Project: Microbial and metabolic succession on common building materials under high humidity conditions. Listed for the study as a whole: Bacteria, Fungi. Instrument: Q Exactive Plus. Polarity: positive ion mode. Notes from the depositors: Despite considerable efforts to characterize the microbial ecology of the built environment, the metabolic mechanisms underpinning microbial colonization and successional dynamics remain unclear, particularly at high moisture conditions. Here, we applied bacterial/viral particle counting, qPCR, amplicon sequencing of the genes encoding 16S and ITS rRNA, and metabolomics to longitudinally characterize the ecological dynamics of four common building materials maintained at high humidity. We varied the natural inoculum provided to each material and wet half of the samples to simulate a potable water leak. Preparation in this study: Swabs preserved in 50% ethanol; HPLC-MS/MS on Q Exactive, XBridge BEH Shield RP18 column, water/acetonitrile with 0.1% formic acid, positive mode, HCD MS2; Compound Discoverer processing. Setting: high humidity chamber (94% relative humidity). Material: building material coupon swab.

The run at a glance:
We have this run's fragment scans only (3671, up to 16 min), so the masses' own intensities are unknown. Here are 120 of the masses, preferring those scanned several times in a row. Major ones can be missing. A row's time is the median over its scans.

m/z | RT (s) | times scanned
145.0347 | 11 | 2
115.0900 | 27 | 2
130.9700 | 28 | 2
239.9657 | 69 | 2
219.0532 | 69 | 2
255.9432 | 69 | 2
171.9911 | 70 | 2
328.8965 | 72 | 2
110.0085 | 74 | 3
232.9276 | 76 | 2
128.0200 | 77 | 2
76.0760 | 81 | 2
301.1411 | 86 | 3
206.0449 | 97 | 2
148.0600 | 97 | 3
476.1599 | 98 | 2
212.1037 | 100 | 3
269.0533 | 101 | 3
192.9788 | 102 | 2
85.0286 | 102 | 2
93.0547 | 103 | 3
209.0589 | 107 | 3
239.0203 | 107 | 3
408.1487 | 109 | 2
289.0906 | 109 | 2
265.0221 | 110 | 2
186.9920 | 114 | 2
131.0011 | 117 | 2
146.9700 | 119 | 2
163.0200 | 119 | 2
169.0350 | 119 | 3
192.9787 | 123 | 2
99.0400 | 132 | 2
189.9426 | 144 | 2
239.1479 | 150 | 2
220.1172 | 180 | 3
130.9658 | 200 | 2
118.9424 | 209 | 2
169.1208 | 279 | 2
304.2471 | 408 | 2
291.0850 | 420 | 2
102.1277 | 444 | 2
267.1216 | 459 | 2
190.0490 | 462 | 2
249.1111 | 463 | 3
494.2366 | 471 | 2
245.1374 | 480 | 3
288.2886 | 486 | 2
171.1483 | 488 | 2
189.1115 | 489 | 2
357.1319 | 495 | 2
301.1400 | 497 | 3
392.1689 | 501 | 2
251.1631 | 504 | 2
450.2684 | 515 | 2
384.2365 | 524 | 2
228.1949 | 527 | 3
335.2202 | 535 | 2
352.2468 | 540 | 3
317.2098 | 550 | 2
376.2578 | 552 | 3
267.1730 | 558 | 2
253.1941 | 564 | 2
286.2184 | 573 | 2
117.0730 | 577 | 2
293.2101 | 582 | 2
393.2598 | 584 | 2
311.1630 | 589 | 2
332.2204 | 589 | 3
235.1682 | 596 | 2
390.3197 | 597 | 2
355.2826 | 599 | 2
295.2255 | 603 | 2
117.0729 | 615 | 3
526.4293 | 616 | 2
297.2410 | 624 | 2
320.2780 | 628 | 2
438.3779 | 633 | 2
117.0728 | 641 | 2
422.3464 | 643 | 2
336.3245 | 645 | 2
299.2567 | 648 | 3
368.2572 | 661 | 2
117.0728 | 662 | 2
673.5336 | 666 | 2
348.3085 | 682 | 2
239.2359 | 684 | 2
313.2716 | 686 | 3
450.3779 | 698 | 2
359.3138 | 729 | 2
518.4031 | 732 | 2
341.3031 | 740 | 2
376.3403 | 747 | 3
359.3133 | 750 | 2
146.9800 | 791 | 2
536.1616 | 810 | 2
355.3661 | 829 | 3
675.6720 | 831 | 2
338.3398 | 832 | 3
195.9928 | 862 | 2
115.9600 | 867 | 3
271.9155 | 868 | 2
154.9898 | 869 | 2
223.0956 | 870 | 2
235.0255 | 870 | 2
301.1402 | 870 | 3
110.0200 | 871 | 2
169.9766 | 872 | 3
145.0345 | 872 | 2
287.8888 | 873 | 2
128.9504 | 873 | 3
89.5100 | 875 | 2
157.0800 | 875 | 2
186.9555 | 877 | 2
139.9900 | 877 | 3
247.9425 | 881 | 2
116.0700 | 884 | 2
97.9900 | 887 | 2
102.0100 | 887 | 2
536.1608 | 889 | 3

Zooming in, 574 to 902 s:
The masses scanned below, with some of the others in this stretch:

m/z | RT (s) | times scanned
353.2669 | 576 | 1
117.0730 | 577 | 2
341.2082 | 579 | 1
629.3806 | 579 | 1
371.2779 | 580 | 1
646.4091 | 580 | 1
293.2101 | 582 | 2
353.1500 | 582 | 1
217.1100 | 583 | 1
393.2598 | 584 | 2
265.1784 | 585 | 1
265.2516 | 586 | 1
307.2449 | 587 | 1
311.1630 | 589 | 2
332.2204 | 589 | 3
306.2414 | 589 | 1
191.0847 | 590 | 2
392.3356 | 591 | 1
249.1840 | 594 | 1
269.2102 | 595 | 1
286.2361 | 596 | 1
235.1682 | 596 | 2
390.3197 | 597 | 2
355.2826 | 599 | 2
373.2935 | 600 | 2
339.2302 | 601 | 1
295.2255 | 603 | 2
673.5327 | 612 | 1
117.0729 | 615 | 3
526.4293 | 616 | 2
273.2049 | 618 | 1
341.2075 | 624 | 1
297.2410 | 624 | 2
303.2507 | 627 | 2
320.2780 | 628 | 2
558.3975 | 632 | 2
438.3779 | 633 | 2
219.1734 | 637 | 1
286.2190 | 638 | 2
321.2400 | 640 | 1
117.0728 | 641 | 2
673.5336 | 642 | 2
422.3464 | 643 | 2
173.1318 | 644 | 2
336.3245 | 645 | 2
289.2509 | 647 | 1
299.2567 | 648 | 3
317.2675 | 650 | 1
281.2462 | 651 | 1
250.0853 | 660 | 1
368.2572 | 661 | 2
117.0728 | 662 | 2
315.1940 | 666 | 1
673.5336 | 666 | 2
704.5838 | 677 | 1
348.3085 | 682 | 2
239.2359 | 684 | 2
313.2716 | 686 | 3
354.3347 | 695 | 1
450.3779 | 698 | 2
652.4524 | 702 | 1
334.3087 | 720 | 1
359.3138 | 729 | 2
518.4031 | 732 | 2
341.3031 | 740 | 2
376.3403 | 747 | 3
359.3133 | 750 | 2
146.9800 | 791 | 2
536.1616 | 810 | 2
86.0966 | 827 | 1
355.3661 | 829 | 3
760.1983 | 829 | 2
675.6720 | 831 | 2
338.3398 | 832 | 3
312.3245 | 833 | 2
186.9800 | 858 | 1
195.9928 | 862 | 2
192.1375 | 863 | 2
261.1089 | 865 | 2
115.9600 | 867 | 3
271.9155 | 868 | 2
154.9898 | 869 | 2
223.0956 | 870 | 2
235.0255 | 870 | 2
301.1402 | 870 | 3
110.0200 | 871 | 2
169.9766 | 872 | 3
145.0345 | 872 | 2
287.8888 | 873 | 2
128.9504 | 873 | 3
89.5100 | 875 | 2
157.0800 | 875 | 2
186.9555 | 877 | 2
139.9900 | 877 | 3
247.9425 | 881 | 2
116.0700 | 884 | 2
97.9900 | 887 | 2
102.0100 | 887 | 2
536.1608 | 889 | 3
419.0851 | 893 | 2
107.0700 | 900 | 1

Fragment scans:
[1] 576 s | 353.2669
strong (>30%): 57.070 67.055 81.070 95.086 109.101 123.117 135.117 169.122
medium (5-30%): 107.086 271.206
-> Ion formula C21H37O4+; adduct and structure open. Confidence 1.00.
Annotated peaks: 271.206 C19H27O+ | 169.122 C10H17O2+ (C11H20O2 lost) | 135.117 C10H15+ | 123.117 C9H15+ | 109.101 C8H13+ | 107.086 C8H11+ | 95.086 C7H11+ | 81.070 C6H9+ | 67.055 C5H7+ | 57.070 C4H9+

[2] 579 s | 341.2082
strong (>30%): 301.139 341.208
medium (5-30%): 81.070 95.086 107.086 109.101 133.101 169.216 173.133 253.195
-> Ion formula probably C20H30NaO3+. This scan alone may not settle the call.

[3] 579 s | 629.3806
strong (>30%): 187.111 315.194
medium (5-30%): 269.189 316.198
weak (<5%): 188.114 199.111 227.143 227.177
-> Ion formula C40H53O6+; adduct and structure open. Confidence 0.96. Likely class: Prenol lipids.
Annotated peaks: 315.194 C20H27O3+ | 269.189 C19H25O+ | 187.111 C13H15O+

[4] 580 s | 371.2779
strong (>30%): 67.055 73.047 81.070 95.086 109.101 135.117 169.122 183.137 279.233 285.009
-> A weak lead: MG 18:2;O, C21H38O5, [M+H]+. Confidence 0.60.
Annotated peaks: 279.233 C18H31O2+ (C3H8O3 lost) | 183.137 C11H19O2+ (C10H20O3 lost) | 169.122 C10H17O2+ | 135.117 C10H15+ | 109.101 C8H13+ | 95.086 C7H11+ | 81.070 C6H9+ | 67.055 C5H7+

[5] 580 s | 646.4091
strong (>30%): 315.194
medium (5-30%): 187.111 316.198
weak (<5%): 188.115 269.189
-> Tentatively CC(C)c1ccc2c(c1)C(=O)CC1C(C)(C(=O)O)CCCC21C or a related isomer (C20H26O3, [2M+NH4]+). Another ion of the same compound would help confirm this. Confidence 0.59.
Annotated peaks: 315.194 C20H27O3+ | 187.111 C13H15O+

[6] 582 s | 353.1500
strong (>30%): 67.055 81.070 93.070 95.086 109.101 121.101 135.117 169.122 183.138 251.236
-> Ion formula probably C20H26KO3+. Confidence 0.86.
Annotated peaks: 183.138 C11H19O2+ (C9H7KO lost) | 169.122 C10H17O2+ (C10H9KO lost) | 135.117 C10H15+ | 121.101 C9H13+ | 109.101 C8H13+ | 95.086 C7H11+ | 93.070 C7H9+ | 81.070 C6H9+ | 67.055 C5H7+

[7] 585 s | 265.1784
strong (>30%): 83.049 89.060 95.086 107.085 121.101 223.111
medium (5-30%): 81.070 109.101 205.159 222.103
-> Ion formula probably C16H25O3+. Possibly formed in the source. Confidence 0.86.
Annotated peaks: 205.159 C14H21O+ (C2H4O2 lost) | 121.101 C9H13+ (C7H12O3 lost) | 109.101 C8H13+ (C8H12O3 lost) | 107.085 C8H11+ (C8H14O3 lost) | 95.086 C7H11+ (C9H14O3 lost) | 83.049 C5H7O+ (C11H18O2 lost) | 81.070 C6H9+ (C10H16O3 lost)

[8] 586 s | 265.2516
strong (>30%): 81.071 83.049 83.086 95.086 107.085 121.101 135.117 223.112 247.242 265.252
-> Ion formula C18H33O+; adduct and structure open. Confidence 1.00.
Annotated peaks: 265.252 precursor | 247.242 C18H31+ (H2O lost) | 135.117 C10H15+ (C8H18O lost) | 121.101 C9H13+ (C9H20O lost) | 107.085 C8H11+ (C10H22O lost) | 95.086 C7H11+ (C11H22O lost) | 83.086 C6H11+ (C12H22O lost) | 83.049 C5H7O+ (C13H26 lost) | 81.071 C6H9+ (C12H24O lost)

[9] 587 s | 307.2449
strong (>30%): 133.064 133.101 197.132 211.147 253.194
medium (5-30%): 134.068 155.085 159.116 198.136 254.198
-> C19H32NO2+; most likely C19H28O2 as [M+NH4]+. No structure assigned. What was isolated is the M+1 isotope of that ion. Confidence 0.84.

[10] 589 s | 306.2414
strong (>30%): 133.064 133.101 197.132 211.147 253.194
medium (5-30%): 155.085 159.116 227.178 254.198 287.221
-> C19H32NO2+; most likely C19H28O2 as [M+NH4]+. No structure assigned. Confidence 0.97.
Annotated peaks: 253.194 C19H25+ (2 H2O + NH3 lost) | 227.178 C17H23+ | 211.147 C16H19+ | 159.116 C12H15+ (C7H17NO2 lost) | 155.085 C12H11+ | 133.101 C10H13+ (C9H19NO2 lost) | 133.064 C9H9O+ (C10H23NO lost)

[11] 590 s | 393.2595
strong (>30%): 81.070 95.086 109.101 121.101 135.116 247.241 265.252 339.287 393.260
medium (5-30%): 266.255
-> Comes out with scan 4, and the two masses fit one molecule, C21H38O5, as [M+H]+ there and [M+Na]+ here. Going by this scan only: Fragments with one fitting formula: 135.116 C10H15+, 121.101 C9H13+, 109.101 C8H13+, 95.086 C7H11+, 81.070 C6H9+.

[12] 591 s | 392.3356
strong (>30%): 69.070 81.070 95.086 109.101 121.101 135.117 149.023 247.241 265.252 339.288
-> Ion formula C21H46NO5+; adduct and structure open. Confidence 0.96. Likely class: Fatty Acyls.
Annotated peaks: 339.288 C21H39O3+ (2 H2O + NH3 lost) | 265.252 C18H33O+ | 247.241 C18H31+ | 135.117 C10H15+ | 121.101 C9H13+ | 109.101 C8H13+ | 95.086 C7H11+ | 81.070 C6H9+ | 69.070 C5H9+

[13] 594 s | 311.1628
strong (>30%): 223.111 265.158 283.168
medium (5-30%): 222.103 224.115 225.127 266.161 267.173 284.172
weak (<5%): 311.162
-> Ion formula C20H23O3+; adduct and structure open. Confidence 0.97.
Annotated peaks: 311.162 precursor | 283.168 C19H23O2+ (CO lost) | 267.173 C19H23O+ (CO2 lost) | 265.158 C19H21O+ (CH2O2 lost) | 225.127 C16H17O+ (C4H6O2 lost) | 223.111 C16H15O+ (C4H8O2 lost)

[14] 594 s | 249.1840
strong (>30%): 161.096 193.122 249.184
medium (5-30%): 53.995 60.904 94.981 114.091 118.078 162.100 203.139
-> Ion formula C16H25O2+; adduct and structure open. Confidence 0.96.
Annotated peaks: 249.184 precursor | 193.122 C12H17O2+ (C4H8 lost) | 161.096 C11H13O+ (C5H12O lost) | 118.078 C9H10+•
Possible structures for C16H24O2 [M+H]+ (probability): CC(C)(C)CCC1=CC(=O)C(=O)C=C1C(C)(C)C: 0.12 | COC=C1C=C(C(C)(C)C)C(=O)C(C(C)(C)C)=C1: 0.03 | none of these: 0.85

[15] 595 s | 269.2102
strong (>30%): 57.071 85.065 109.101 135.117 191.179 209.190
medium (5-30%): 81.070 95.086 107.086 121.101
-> Ion formula C16H29O3+; adduct and structure open. Confidence 0.99.
Annotated peaks: 209.190 C14H25O+ (C2H4O2 lost) | 191.179 C14H23+ (C2H6O3 lost) | 135.117 C10H15+ (C6H14O3 lost) | 121.101 C9H13+ (C7H16O3 lost) | 109.101 C8H13+ (C8H16O3 lost) | 107.086 C8H11+ (C8H18O3 lost) | 95.086 C7H11+ (C9H18O3 lost) | 85.065 C5H9O+ (C11H20O2 lost) | 81.070 C6H9+ (C10H20O3 lost) | 57.071 C4H9+

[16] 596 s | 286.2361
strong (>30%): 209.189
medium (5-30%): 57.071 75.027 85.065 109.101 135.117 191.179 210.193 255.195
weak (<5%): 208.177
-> C16H32NO3+; most likely C16H28O3 as [M+NH4]+. No structure assigned. Confidence 0.93.
Annotated peaks: 255.195 C15H27O3+ (CH5N lost) | 209.189 C14H25O+ (C2H7NO2 lost) | 191.179 C14H23+ | 135.117 C10H15+ | 109.101 C8H13+ (C8H19NO3 lost) | 85.065 C5H9O+ | 57.071 C4H9+

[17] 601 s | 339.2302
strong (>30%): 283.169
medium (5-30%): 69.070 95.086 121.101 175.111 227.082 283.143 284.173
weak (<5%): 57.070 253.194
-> Ion formula C23H31O2+; adduct and structure open. Confidence 0.92.
Annotated peaks: 283.169 C19H23O2+ (C4H8 lost) | 253.194 C19H25+ (C4H6O2 lost) | 175.111 C12H15O+ (C11H16O lost) | 121.101 C9H13+ | 95.086 C7H11+ | 69.070 C5H9+ | 57.070 C4H9+

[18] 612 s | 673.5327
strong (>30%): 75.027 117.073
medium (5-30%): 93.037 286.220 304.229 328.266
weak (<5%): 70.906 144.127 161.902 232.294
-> Formula candidates: C41H73N2O3S+, score 0.27.

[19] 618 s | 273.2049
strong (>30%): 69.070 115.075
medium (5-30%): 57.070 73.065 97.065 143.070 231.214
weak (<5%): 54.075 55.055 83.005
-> C15H29O4+; most likely C15H28O4 as [M+H]+. No structure assigned. Confidence 0.99.
Annotated peaks: 143.070 C7H11O3+ (C8H18O lost) | 115.075 C6H11O2+ (C9H18O2 lost) | 97.065 C6H9O+ (C9H20O3 lost) | 73.065 C4H9O+ | 69.070 C5H9+ | 57.070 C4H9+

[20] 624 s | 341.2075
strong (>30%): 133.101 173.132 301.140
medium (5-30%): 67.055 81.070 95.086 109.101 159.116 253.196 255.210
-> C20H30NaO3+; most likely C20H30O3 as [M+Na]+. No structure assigned. Confidence 0.89.
Annotated peaks: 255.210 C19H27+ (CH3NaO3 lost) | 253.196 C19H25+ | 173.132 C13H17+ (C7H13NaO3 lost) | 159.116 C12H15+ (C8H15NaO3 lost) | 133.101 C10H13+ | 109.101 C8H13+ | 95.086 C7H11+ | 81.070 C6H9+ | 67.055 C5H7+
Possible structures for C20H30O3 [M+Na]+ (probability): 12-Hydroxyabietic acid, CC(C)C1=CC2=CCC3C(C)(C(=O)O)CCCC3(C)C2CC1O: 0.06 | 7alpha-Hydroxykaur-16-en-19-oic acid, C=C1CC23CC1CCC2C1(C)CCCC(C)(C(=O)O)C1CC3O: 0.04 | C=CC1(C)C=C2CCC3C(C)(C(=O)O)CCCC3(C)C2CC1O: 0.03 | none of these: 0.87

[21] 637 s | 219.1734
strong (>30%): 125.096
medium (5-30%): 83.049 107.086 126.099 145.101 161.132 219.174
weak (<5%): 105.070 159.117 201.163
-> C15H23O+; most likely C15H22O as [M+H]+. No structure assigned. Confidence 0.93.
Annotated peaks: 219.174 precursor | 201.163 C15H21+ (H2O lost) | 161.132 C12H17+ (C3H6O lost) | 145.101 C11H13+ (C4H10O lost) | 125.096 C8H13O+ (C7H10 lost) | 107.086 C8H11+ (C7H12O lost) | 83.049 C5H7O+ (C10H16 lost)
Possible structures for C15H22O [M+H]+ (probability): Curlone, C=C1C=CC(C(C)CC(=O)C=C(C)C)CC1: 0.27 | none of these: 0.73

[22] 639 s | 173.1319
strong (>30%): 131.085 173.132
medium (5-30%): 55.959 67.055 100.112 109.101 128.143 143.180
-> Ion formula C13H17+; adduct and structure open. Possibly formed in the source. Confidence 0.98.
Annotated peaks: 173.132 precursor | 131.085 C10H11+ (C3H6 lost) | 109.101 C8H13+ (C5H4 lost) | 67.055 C5H7+ (C8H10 lost)

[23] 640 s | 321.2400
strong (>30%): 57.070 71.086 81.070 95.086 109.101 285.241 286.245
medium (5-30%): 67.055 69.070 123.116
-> Ion formula probably C18H34NaO3+. Another ion of the same compound would help confirm this. Confidence 0.75.
Annotated peaks: 285.241 C17H33O3+ (CHNa lost) | 123.116 C9H15+ (C9H19NaO3 lost) | 109.101 C8H13+ | 95.086 C7H11+ | 81.070 C6H9+ | 71.086 C5H11+ | 69.070 C5H9+ | 67.055 C5H7+ | 57.070 C4H9+

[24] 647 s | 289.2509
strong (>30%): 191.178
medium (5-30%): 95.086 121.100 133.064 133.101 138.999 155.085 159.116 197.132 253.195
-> Ion formula C20H33O+; adduct and structure open. Confidence 0.95.
Annotated peaks: 191.178 C14H23+ (C6H10O lost) | 159.116 C12H15+ (C8H18O lost) | 133.101 C10H13+ (C10H20O lost) | 133.064 C9H9O+ (C11H24 lost) | 121.100 C9H13+ (C11H20O lost) | 95.086 C7H11+ (C13H22O lost)
Possible structures (probability): C=C1CCC2C(C)(C)CCCC2(C)C1CC=C(CO)CCO as [M+H-H2O]+: 0.13 | C=CCCC(=O)CC1C(=C)CCC2C(C)(C)CCCC12C as [M+H]+: 0.07 | C=C1CCC2C(C)(CCC3C(C)(C)CCCC32C)C1C=O as [M+H]+: 0.06 | C=C1CCC2C(C)(C)CCCC2(C)C1CC(O)C(C)=CCO as [M+H-H2O]+: 0.03 | none of these: 0.71

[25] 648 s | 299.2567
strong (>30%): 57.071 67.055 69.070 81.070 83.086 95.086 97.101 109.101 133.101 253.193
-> Ion formula C18H35O3+; adduct and structure open. Confidence 1.00.
Annotated peaks: 133.101 C10H13+ | 109.101 C8H13+ (C10H22O3 lost) | 97.101 C7H13+ | 95.086 C7H11+ | 83.086 C6H11+ | 81.070 C6H9+ | 69.070 C5H9+ | 67.055 C5H7+ | 57.071 C4H9+

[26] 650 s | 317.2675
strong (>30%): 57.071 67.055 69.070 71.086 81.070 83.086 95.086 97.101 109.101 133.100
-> C18H37O4+; most likely C18H36O4 as [M+H]+. No structure assigned. Confidence 0.97.
Annotated peaks: 133.100 C10H13+ | 109.101 C8H13+ | 97.101 C7H13+ | 95.086 C7H11+ | 83.086 C6H11+ | 81.070 C6H9+ | 71.086 C5H11+ | 69.070 C5H9+ | 67.055 C5H7+ | 57.071 C4H9+

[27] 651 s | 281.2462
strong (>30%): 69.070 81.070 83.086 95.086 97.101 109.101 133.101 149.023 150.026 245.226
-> Comes out with scan 26, and together they fit one molecule, C18H36O4, as [M+H]+ there and [M+H-2H2O]+ here. So this ion is probably C18H33O2+.
Annotated peaks: 245.226 C18H29+ (2 H2O lost) | 133.101 C10H13+ | 109.101 C8H13+ (C10H20O2 lost) | 97.101 C7H13+ (C11H20O2 lost) | 95.086 C7H11+ (C11H22O2 lost) | 83.086 C6H11+ (C12H22O2 lost) | 81.070 C6H9+ | 69.070 C5H9+

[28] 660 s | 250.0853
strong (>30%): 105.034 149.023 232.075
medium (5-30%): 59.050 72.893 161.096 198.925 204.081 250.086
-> C16H12NO2+; most likely C16H11NO2 as [M+H]+. No structure assigned. Confidence 0.96.
Annotated peaks: 250.086 precursor | 232.075 C16H10NO+ (H2O lost) | 204.081 C15H10N+ (CH2O2 lost) | 105.034 C7H5O+ (C9H7NO lost)

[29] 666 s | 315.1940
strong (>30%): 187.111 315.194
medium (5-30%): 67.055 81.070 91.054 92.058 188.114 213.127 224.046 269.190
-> [M+H]+ of C20H26O3; best candidate, uncertain: CC(C)c1ccc2c(c1)C(=O)CC1C(C)(C(=O)O)CCCC21C. Confidence 0.67.
Annotated peaks: 315.194 precursor | 269.190 C19H25O+ (CH2O2 lost) | 213.127 C15H17O+ (C5H10O2 lost) | 187.111 C13H15O+ (C7H12O2 lost) | 91.054 C7H7+ | 81.070 C6H9+ | 67.055 C5H7+
Possible structures for C20H26O3 [M+H]+ (probability): CC(C)c1ccc2c(c1)C(=O)CC1C(C)(C(=O)O)CCCC21C: 0.67 | CC(C)c1ccc2c(c1)CC(=O)C1C(C)(C(=O)O)CCCC21C: 0.06 | CC(C)c1ccc2c(c1)C(=O)CC1C(C)(OC=O)CCCC21C: 0.05 | none of these: 0.22

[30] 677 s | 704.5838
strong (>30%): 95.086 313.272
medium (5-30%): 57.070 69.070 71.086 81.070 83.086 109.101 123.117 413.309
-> Fragments with one fitting formula: 123.117 C9H15+, 109.101 C8H13+, 95.086 C7H11+, 83.086 C6H11+, 81.070 C6H9+, 71.086 C5H11+, 69.070 C5H9+, 57.070 C4H9+.

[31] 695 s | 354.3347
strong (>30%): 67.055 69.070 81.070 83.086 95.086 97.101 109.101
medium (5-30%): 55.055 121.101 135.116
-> Ion formula C22H44NO2+; adduct and structure open. Confidence 1.00.
Annotated peaks: 135.116 C10H15+ | 121.101 C9H13+ | 109.101 C8H13+ | 97.101 C7H13+ | 95.086 C7H11+ | 83.086 C6H11+ | 81.070 C6H9+ | 69.070 C5H9+ | 67.055 C5H7+ | 55.055 C4H7+

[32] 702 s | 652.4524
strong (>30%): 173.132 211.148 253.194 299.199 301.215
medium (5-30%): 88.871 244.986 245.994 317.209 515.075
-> C40H62NO6+; most likely C40H58O6 as [M+NH4]+. No structure assigned. Confidence 0.96.
Annotated peaks: 317.209 C20H29O3+ | 301.215 C20H29O2+ | 299.199 C20H27O2+ | 253.194 C19H25+ | 211.148 C16H19+ | 173.132 C13H17+

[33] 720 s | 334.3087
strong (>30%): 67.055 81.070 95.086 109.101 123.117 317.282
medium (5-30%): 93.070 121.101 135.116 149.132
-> Ion formula C22H40NO+; adduct and structure open. Confidence 1.00.
Annotated peaks: 317.282 C22H37O+ (NH3 lost) | 149.132 C11H17+ (C11H23NO lost) | 135.116 C10H15+ (C12H25NO lost) | 123.117 C9H15+ | 121.101 C9H13+ | 109.101 C8H13+ | 95.086 C7H11+ | 93.070 C7H9+ | 81.070 C6H9+ | 67.055 C5H7+

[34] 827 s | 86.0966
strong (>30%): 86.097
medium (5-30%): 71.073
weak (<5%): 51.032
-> Ion formula probably C5H12N+. Possibly formed in the source. Confidence 0.77.

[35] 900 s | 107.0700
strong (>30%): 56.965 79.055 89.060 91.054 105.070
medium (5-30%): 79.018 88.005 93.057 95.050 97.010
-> C4H11O3+; most likely C4H10O3 as [M+H]+. No structure assigned. Some main peaks are unassigned, so the spectrum may be mixed.

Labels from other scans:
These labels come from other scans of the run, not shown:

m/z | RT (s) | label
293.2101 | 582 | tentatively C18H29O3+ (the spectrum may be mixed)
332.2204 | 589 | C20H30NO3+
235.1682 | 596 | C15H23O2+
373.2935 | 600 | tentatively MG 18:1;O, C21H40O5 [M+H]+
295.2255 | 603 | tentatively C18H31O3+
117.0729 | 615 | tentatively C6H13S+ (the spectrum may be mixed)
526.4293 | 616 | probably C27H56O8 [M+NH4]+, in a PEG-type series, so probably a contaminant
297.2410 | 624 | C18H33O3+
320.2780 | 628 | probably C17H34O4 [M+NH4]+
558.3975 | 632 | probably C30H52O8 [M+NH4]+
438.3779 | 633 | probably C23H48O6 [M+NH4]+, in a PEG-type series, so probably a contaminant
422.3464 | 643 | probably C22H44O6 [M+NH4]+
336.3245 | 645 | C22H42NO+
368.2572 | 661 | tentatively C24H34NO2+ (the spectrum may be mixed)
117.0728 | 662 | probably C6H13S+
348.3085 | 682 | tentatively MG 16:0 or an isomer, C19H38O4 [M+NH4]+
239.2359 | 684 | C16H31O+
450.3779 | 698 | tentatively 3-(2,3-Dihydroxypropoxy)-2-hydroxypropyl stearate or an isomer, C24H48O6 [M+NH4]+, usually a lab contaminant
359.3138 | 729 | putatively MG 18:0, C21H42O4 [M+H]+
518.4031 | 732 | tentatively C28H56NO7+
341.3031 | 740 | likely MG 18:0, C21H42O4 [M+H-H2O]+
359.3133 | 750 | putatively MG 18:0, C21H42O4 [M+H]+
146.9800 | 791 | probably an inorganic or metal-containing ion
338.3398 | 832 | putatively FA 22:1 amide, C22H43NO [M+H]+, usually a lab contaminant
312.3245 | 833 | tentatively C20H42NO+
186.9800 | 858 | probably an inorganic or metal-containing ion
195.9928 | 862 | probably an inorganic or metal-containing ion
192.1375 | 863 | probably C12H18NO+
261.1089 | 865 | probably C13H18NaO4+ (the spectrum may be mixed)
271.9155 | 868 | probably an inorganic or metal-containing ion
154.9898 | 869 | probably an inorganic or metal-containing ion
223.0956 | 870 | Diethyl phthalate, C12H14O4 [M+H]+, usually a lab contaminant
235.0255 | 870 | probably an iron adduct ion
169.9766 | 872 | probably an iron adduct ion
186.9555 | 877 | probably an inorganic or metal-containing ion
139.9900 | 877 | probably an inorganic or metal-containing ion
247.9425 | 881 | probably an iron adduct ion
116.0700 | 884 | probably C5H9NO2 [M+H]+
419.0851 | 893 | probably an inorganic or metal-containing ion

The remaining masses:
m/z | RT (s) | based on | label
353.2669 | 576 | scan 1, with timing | probably [M+H-H2O]+ of the molecule that gives 371.2779 (tentatively MG 18:2;O)
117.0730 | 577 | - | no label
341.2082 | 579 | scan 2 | tentatively C20H30NaO3+
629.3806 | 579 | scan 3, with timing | probably [2M+H]+ of the molecule that gives 646.4091 (tentatively CC(C)c1ccc2c(c1)C(=O)CC1C(C)(C(=O)O)CCCC21C or an isomer)
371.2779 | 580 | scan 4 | tentatively MG 18:2;O, C21H38O5 [M+H]+
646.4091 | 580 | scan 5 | tentatively CC(C)c1ccc2c(c1)C(=O)CC1C(C)(C(=O)O)CCCC21C or an isomer, C20H26O3 [2M+NH4]+
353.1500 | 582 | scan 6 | tentatively C20H26KO3+
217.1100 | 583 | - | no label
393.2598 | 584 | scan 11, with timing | probably [M+Na]+ of the molecule that gives 371.2779 (tentatively MG 18:2;O)
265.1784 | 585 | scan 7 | tentatively C16H25O3+
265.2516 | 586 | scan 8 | C18H33O+
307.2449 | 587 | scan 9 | perhaps an isotope peak of C19H32NO2+
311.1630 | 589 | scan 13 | C20H23O3+
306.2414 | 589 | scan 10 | probably C19H28O2 [M+NH4]+
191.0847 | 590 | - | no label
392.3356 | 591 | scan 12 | C21H46NO5+
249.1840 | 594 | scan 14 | C16H25O2+
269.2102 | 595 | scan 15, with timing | probably [M+H]+ of the molecule that gives 286.2361 (C16H28O3)
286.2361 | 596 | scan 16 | probably C16H28O3 [M+NH4]+
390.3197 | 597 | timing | probably [M+NH4]+ of the molecule that gives 373.2935 (tentatively MG 18:1;O)
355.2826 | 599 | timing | probably [M+H-H2O]+ of the molecule that gives 373.2935 (tentatively MG 18:1;O)
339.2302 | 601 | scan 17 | C23H31O2+
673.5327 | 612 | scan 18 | no label
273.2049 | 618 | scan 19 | probably C15H28O4 [M+H]+
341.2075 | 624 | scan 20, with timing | probably C20H30O3 [M+Na]+, though it may just be [M+K]+ of the molecule that gives 320.2780 (C17H34O4)
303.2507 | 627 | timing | probably [M+H]+ of the molecule that gives 320.2780 (C17H34O4)
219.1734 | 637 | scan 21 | probably C15H22O [M+H]+
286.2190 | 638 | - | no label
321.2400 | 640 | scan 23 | tentatively C18H34NaO3+
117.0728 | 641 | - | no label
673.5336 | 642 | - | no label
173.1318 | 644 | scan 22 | C13H17+
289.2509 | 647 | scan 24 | C20H33O+
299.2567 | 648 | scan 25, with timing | probably [M+H-H2O]+ of the molecule that gives 317.2675 (C18H36O4)
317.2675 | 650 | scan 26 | probably C18H36O4 [M+H]+
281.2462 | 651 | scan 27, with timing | probably [M+H-2H2O]+ of the molecule that gives 317.2675 (C18H36O4)
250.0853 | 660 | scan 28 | probably C16H11NO2 [M+H]+
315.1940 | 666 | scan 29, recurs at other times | tentatively CC(C)c1ccc2c(c1)C(=O)CC1C(C)(C(=O)O)CCCC21C, C20H26O3 [M+H]+ (perhaps background, or a peak's tail)
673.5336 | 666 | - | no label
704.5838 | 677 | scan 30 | no label
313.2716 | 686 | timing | probably [M+H-H2O]+ of the molecule that gives 348.3085 (tentatively MG 16:0 or an isomer)
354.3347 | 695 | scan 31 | C22H44NO2+
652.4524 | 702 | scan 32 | probably C40H58O6 [M+NH4]+
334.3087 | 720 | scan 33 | C22H40NO+
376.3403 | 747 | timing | probably [M+NH4]+ of the molecule that gives 359.3133 (putatively MG 18:0)
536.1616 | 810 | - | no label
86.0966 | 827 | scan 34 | tentatively C5H12N+
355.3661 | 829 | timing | probably [M+NH4]+ of the molecule that gives 338.3398 (putatively FA 22:1 amide), usually a lab contaminant
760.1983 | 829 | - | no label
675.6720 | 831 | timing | probably [2M+H]+ of the molecule that gives 338.3398 (putatively FA 22:1 amide), usually a lab contaminant
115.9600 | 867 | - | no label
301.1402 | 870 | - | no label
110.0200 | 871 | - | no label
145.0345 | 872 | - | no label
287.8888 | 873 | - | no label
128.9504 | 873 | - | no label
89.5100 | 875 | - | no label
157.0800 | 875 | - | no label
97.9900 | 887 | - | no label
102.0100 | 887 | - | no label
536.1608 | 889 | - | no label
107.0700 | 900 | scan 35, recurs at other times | probably C4H10O3 [M+H]+ (the spectrum may be mixed) (perhaps background, or a peak's tail)

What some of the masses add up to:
- At 580 s, 3 masses probably come from one molecule, tentatively MG 18:2;O (C21H38O5): 371.2779 [M+H]+, 393.2598 [M+Na]+ and 353.2669 [M+H-H2O]+.
- At 580 s, 2 masses probably come from one molecule, tentatively CC(C)c1ccc2c(c1)C(=O)CC1C(C)(C(=O)O)CCCC21C or an isomer (C20H26O3): 646.4091 [2M+NH4]+ and 629.3806 [2M+H]+.
- At 596 s, 2 masses probably come from one molecule, C16H28O3: 286.2361 [M+NH4]+ and 269.2102 [M+H]+.
- At 600 s, 3 masses probably come from one molecule, tentatively MG 18:1;O (C21H40O5): 373.2935 [M+H]+, 390.3197 [M+NH4]+ and 355.2826 [M+H-H2O]+.
- At 628 s, 2 masses probably come from one molecule, C17H34O4: 320.2780 [M+NH4]+ and 303.2507 [M+H]+.
- At 650 s, 3 masses probably come from one molecule, C18H36O4: 317.2675 [M+H]+, 299.2567 [M+H-H2O]+ and 281.2462 [M+H-2H2O]+.
- At 682 s, 2 masses probably come from one molecule, tentatively MG 16:0 or an isomer (C19H38O4): 348.3085 [M+NH4]+ and 313.2716 [M+H-H2O]+.
- At 750 s, 2 masses probably come from one molecule, putatively MG 18:0 (C21H42O4): 359.3133 [M+H]+ and 376.3403 [M+NH4]+.
- At 832 s, 3 masses probably come from one molecule, putatively FA 22:1 amide (C22H43NO), usually a lab contaminant: 338.3398 [M+H]+, 355.3661 [M+NH4]+ and 675.6720 [2M+H]+.